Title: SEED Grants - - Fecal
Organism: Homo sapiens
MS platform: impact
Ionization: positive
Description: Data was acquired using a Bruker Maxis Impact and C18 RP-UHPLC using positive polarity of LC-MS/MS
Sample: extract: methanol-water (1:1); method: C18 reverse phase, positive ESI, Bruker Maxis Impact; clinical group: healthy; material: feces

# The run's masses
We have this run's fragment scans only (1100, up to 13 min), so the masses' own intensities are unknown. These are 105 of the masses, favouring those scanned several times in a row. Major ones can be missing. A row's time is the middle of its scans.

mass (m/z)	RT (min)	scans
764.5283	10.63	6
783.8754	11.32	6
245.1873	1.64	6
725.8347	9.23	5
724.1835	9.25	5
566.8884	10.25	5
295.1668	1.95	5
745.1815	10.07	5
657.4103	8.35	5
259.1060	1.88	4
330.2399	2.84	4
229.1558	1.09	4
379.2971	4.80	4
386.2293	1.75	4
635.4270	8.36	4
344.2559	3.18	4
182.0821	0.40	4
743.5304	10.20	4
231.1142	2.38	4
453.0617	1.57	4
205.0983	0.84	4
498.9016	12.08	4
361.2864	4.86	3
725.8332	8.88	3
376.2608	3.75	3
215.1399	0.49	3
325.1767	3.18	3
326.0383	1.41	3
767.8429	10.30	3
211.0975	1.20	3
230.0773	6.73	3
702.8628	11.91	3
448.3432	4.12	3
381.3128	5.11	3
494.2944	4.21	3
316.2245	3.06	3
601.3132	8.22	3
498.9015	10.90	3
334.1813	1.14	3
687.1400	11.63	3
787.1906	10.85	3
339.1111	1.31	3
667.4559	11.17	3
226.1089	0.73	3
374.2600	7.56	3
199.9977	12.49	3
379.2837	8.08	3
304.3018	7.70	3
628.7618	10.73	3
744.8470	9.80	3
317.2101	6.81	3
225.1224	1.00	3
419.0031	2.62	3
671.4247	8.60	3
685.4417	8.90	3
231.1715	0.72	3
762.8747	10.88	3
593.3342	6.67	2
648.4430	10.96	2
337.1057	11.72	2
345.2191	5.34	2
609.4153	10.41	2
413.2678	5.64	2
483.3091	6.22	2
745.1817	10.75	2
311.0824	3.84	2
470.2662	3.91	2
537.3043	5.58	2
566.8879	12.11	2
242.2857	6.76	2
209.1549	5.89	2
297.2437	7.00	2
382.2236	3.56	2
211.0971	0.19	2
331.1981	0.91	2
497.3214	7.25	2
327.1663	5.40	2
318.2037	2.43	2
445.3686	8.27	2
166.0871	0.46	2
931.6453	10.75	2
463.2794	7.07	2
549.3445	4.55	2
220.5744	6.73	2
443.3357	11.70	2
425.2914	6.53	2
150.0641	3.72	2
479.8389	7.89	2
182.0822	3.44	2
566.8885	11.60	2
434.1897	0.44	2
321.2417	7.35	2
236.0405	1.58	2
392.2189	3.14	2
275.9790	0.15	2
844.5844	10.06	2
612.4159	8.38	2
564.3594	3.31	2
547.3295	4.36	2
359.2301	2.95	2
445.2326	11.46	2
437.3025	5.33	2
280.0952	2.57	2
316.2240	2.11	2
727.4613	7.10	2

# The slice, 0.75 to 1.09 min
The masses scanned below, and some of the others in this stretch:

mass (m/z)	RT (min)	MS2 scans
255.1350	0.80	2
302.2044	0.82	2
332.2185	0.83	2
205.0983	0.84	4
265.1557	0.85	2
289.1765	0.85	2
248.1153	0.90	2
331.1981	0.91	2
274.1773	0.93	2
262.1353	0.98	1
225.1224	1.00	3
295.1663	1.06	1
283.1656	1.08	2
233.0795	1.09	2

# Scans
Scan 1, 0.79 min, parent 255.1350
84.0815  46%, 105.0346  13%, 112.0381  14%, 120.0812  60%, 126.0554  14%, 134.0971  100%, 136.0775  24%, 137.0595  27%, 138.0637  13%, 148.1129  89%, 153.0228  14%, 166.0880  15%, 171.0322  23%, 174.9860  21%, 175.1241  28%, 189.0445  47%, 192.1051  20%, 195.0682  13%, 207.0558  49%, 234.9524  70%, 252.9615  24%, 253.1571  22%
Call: Ion formula probably C12H19N2O4+.
Peak formulas, by exact mass:
175.1241 C11H15N2+ (loss of CH4O4)
166.0880 C9H12NO2+ (loss of C3H7NO2)
148.1129 C10H14N+
137.0595 C8H9O2+
136.0775 C8H10NO+
134.0971 C9H12N+
126.0554 C6H8NO2+
120.0812 C8H10N+
105.0346 C7H5O+
84.0815 C5H10N+

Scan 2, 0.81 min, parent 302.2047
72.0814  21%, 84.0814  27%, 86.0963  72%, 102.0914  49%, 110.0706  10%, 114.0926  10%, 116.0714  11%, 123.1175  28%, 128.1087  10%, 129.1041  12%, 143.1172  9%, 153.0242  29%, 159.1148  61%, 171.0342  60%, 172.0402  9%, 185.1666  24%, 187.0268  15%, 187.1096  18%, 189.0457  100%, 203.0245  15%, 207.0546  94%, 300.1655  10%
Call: Small ions: 129.1041 C6H13N2O+, 86.0963 C5H12N+, 84.0814 C5H10N+, 72.0814 C4H10N+.

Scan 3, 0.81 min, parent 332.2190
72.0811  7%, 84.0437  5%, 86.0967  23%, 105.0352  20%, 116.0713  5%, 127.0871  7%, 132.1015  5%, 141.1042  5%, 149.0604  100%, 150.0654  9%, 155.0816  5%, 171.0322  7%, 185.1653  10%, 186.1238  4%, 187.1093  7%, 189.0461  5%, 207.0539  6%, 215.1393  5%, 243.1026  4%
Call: Ion formula probably C15H30N3O5+.
Peak formulas, by exact mass:
215.1393 C10H19N2O3+
187.1093 C8H15N2O3+
186.1238 C8H16N3O2+
185.1653 C10H21N2O+
155.0816 C7H11N2O2+
149.0604 C9H9O2+
141.1042 C7H13N2O+
132.1015 C6H14NO2+
127.0871 C6H11N2O+
116.0713 C5H10NO2+
105.0352 C7H5O+
86.0967 C5H12N+
84.0437 C4H6NO+
72.0811 C4H10N+

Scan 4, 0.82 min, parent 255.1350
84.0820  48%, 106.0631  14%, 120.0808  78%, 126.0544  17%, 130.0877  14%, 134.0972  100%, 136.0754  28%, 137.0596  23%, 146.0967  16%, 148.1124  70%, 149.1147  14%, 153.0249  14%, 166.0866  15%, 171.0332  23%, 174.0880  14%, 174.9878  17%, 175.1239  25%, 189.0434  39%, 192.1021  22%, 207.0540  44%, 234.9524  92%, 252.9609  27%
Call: Ion C12H19N2O4+, likely [M+H]+ of C12H18N2O4; structure open.
Peak formulas, by exact mass:
192.1021 C11H14NO2+ (loss of CH5NO2)
175.1239 C11H15N2+ (loss of CH4O4)
166.0866 C9H12NO2+ (loss of C3H7NO2)
148.1124 C10H14N+
146.0967 C10H12N+
137.0596 C8H9O2+
136.0754 C8H10NO+
134.0972 C9H12N+
130.0877 C6H12NO2+
120.0808 C8H10N+
84.0820 C5H10N+

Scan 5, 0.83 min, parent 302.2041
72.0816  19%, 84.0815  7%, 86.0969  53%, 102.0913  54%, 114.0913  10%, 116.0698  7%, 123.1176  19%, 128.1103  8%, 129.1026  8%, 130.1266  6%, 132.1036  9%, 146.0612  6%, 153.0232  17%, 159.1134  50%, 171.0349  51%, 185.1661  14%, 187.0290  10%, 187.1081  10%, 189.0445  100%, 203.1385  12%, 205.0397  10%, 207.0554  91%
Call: Small ions: 86.0969 C5H12N+, 84.0815 C5H10N+, 72.0816 C4H10N+.

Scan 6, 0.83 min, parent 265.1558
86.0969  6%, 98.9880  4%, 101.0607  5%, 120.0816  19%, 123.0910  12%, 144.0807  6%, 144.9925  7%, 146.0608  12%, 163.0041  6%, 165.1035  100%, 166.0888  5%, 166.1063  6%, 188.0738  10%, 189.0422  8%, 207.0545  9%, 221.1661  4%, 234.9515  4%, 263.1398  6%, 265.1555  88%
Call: Ion C14H21N2O3+, likely [M+H]+ of C14H20N2O3; structure open.
Peak formulas, by exact mass:
265.1555 C14H21N2O3+ (precursor)
221.1661 C13H21N2O+ (loss of CO2)
165.1035 C9H13N2O+
146.0608 C9H8NO+
144.0807 C10H10N+
120.0816 C8H10N+
101.0607 C5H9O2+
86.0969 C5H12N+

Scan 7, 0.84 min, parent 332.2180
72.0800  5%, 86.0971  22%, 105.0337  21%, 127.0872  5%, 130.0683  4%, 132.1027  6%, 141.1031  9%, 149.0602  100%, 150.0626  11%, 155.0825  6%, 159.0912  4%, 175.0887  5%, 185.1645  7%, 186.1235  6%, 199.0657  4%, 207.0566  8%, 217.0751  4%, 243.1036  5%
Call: Ion formula probably C15H30N3O5+.
Peak formulas, by exact mass:
186.1235 C8H16N3O2+
185.1645 C10H21N2O+
175.0887 C10H11N2O+
155.0825 C7H11N2O2+
149.0602 C9H9O2+
141.1031 C7H13N2O+
132.1027 C6H14NO2+
127.0872 C6H11N2O+
105.0337 C7H5O+
86.0971 C5H12N+
72.0800 C4H10N+

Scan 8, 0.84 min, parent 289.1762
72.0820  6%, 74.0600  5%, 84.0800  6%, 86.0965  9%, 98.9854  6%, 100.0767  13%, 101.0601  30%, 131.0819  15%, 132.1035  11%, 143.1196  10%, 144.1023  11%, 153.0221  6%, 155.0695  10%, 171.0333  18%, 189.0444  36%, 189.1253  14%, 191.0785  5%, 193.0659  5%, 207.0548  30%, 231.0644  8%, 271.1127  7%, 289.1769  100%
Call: Neutral losses: C8H13NO5 to 86.0965. Small ions: 143.1196 C7H15N2O+, 132.1035 C6H14NO2+, 131.0819 C5H11N2O2+, 86.0965 C5H12N+, 84.0800 C5H10N+, 74.0600 C3H8NO+, 72.0820 C4H10N+.

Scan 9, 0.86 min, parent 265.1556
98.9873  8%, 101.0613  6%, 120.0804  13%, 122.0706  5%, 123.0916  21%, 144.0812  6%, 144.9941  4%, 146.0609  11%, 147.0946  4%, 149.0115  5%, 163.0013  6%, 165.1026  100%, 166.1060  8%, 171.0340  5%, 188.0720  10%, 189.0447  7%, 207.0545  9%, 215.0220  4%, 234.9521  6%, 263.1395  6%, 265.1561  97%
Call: Ion C14H21N2O3+, likely [M+H]+ of C14H20N2O3; structure open.
Peak formulas, by exact mass:
265.1561 C14H21N2O3+ (precursor)
188.0720 C11H10NO2+
165.1026 C9H13N2O+
146.0609 C9H8NO+
144.0812 C10H10N+
123.0916 C7H11N2+
120.0804 C8H10N+
101.0613 C5H9O2+

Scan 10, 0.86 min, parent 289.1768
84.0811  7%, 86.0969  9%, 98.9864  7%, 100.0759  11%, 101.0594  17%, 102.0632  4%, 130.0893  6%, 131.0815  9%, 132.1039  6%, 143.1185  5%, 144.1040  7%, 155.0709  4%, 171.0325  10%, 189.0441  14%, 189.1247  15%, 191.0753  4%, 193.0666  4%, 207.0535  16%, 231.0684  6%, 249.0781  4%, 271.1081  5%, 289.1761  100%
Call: Neutral losses: C6H10O4 to 143.1185, C8H13NO5 to 86.0969. Small ions: 131.0815 C5H11N2O2+, 86.0969 C5H12N+, 84.0811 C5H10N+.

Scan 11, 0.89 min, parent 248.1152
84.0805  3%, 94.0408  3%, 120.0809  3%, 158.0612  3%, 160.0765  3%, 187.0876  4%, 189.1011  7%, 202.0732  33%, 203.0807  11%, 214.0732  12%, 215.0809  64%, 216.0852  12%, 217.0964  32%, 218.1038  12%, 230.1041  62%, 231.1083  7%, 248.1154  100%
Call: Ion C11H14N5O2+, likely [M+H]+ of C11H13N5O2; structure open. A better scan would help confirm this.
Chance of each structure for C11H13N5O2 [M+H]+:
CC(CO)c1cn2c3nc[nH]c3c(=O)n(C)c2n1 (in silico) 0.12
none of these 0.88
Peak formulas, by exact mass:
248.1154 C11H14N5O2+ (precursor)
230.1041 C11H12N5O+ (loss of H2O)
218.1038 C10H12N5O+ (loss of CH2O)
217.0964 C10H11N5O+•
215.0809 C10H9N5O+•
214.0732 C10H8N5O+
203.0807 C9H9N5O+•
202.0732 C9H8N5O+ (loss of C2H6O)
189.1011 C9H11N5+•
120.0809 C8H10N+
94.0408 C4H4N3+
84.0805 C5H10N+

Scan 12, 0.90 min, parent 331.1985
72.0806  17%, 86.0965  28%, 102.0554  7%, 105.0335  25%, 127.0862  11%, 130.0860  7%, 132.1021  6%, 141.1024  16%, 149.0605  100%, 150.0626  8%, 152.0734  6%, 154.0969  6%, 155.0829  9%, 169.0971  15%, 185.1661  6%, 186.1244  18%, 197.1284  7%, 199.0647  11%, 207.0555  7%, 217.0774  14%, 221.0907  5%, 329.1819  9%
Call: Ion formula probably C14H27N4O5+.
Chance of each structure for C14H26N4O5 [M+H]+:
Asn-Val-Val, CC(C)C(NC(=O)C(NC(=O)C(N)CC(N)=O)C(C)C)C(=O)O 0.20
none of these 0.80
Peak formulas, by exact mass:
221.0907 C6H13N4O5+
197.1284 C10H17N2O2+
186.1244 C8H16N3O2+
185.1661 C10H21N2O+
169.0971 C8H13N2O2+
155.0829 C7H11N2O2+
149.0605 C9H9O2+
141.1024 C7H13N2O+
132.1021 C6H14NO2+
127.0862 C6H11N2O+
105.0335 C7H5O+
102.0554 C4H8NO2+
86.0965 C5H12N+
72.0806 C4H10N+

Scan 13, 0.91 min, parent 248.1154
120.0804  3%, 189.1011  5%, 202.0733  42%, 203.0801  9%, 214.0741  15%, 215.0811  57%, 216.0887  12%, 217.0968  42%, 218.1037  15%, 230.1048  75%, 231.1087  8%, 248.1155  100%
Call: Ion C11H14N5O2+, likely [M+H]+ of C11H13N5O2; structure open. A better scan would help confirm this.
Chance of each structure for C11H13N5O2 [M+H]+:
CC(CO)c1cn2c3nc[nH]c3c(=O)n(C)c2n1 (in silico) 0.12
none of these 0.88
Peak formulas, by exact mass:
248.1155 C11H14N5O2+ (precursor)
230.1048 C11H12N5O+ (loss of H2O)
218.1037 C10H12N5O+ (loss of CH2O)
217.0968 C10H11N5O+•
216.0887 C10H10N5O+ (loss of CH4O)
215.0811 C10H9N5O+•
214.0741 C10H8N5O+
203.0801 C9H9N5O+•
202.0733 C9H8N5O+ (loss of C2H6O)
120.0804 C8H10N+

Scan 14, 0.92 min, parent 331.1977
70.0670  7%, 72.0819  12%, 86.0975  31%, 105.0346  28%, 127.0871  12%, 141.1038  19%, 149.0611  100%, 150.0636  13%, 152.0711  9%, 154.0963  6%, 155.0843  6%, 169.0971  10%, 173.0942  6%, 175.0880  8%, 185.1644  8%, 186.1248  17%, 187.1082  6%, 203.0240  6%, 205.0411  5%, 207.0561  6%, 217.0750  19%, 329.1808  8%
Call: Ion formula probably C14H27N4O5+. This spectrum alone may not be enough to confirm it.
Peak formulas, by exact mass:
187.1082 C8H15N2O3+
186.1248 C8H16N3O2+
175.0880 C10H11N2O+
173.0942 C7H13N2O3+
169.0971 C8H13N2O2+
152.0711 C8H10NO2+
149.0611 C9H9O2+
141.1038 C7H13N2O+
127.0871 C6H11N2O+
105.0346 C7H5O+
86.0975 C5H12N+
72.0819 C4H10N+

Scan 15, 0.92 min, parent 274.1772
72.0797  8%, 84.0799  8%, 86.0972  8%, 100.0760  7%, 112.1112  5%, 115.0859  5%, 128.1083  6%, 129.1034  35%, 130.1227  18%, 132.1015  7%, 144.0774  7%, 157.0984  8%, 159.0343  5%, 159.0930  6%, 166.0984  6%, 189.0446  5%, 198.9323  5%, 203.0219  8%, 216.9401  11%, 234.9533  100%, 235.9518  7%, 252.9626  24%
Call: Small ions: 128.1083 C7H14NO+, 86.0972 C5H12N+.

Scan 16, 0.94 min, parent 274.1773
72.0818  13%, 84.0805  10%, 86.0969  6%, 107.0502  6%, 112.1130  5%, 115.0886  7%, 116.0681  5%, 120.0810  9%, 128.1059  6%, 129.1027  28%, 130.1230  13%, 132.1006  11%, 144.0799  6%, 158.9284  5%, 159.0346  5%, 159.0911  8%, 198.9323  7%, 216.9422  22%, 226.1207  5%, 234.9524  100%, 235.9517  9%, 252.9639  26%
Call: Small ions: 120.0810 C8H10N+, 107.0502 C7H7O+, 86.0969 C5H12N+, 84.0805 C5H10N+, 72.0818 C4H10N+.

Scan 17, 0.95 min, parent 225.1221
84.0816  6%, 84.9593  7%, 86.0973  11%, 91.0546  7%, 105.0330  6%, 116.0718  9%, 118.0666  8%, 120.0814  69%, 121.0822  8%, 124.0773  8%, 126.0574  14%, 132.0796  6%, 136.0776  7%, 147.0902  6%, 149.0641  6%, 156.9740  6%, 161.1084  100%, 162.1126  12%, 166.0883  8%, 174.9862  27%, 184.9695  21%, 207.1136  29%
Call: Ion formula probably C9H18N2NaO3+. This spectrum alone may not be enough to confirm it. Some main peaks are unassigned, so the spectrum may be mixed.

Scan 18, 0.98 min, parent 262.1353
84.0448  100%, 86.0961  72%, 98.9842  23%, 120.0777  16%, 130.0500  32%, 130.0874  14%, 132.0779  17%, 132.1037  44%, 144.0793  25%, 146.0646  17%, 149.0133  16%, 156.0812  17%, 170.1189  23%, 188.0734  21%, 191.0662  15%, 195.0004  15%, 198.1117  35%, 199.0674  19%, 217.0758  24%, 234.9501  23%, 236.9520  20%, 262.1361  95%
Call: Small ions: 156.0812 C11H10N+, 132.1037 C6H14NO2+.

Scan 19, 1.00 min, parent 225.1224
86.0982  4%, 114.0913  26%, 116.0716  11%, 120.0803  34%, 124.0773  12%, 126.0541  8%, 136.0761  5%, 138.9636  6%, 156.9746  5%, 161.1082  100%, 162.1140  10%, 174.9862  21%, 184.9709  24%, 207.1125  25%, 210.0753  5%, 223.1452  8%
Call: Ion formula probably C9H18N2NaO3+. This spectrum alone may not be enough to confirm it. Some main peaks are unassigned, so the spectrum may be mixed.

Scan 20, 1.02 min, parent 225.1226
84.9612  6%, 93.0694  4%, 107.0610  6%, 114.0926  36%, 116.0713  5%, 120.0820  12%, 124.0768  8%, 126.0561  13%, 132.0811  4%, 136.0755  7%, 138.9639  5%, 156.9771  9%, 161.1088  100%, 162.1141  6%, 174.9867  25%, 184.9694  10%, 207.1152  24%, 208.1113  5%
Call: Ion formula probably C11H17N2O3+. This spectrum alone may not be enough to confirm it.
Peak formulas, by exact mass:
207.1152 C11H15N2O2+ (loss of H2O)
161.1088 C10H13N2+ (loss of CH2O2 + H2O)
136.0755 C8H10NO+ (loss of C3H7NO2)
132.0811 C9H10N+ (loss of C2H7NO3)
126.0561 C6H8NO2+ (loss of C5H9NO)
124.0768 C7H10NO+
120.0820 C8H10N+
116.0713 C5H10NO2+
114.0926 C6H12NO+
107.0610 C6H7N2+
93.0694 C7H9+

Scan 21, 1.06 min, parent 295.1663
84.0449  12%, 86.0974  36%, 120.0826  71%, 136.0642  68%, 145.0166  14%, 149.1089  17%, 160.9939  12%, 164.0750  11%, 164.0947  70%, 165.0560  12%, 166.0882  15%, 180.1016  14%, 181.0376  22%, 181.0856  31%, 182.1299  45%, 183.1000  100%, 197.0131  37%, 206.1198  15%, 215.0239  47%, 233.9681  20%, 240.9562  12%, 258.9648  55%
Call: Neutral losses: C6H10O4 to 149.1089. Small ions: 166.0882 C9H12NO2+, 120.0826 C8H10N+, 86.0974 C5H12N+, 84.0449 C4H6NO+.

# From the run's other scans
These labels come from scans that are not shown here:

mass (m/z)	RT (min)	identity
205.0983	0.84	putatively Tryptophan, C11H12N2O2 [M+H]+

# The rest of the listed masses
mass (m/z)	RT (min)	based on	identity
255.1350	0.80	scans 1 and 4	probably C12H18N2O4 [M+H]+
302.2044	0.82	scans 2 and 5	unassigned
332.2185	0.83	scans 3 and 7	tentatively C15H30N3O5+
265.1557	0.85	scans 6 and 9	probably C14H20N2O3 [M+H]+
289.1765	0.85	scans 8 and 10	unassigned
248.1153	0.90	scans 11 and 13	probably C11H13N5O2 [M+H]+
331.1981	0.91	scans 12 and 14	tentatively C14H27N4O5+
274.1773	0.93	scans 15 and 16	unassigned
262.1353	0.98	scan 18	unassigned
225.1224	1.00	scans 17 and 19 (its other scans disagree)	tentatively C9H18N2NaO3+ (the spectrum may be mixed)
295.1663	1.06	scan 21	unassigned
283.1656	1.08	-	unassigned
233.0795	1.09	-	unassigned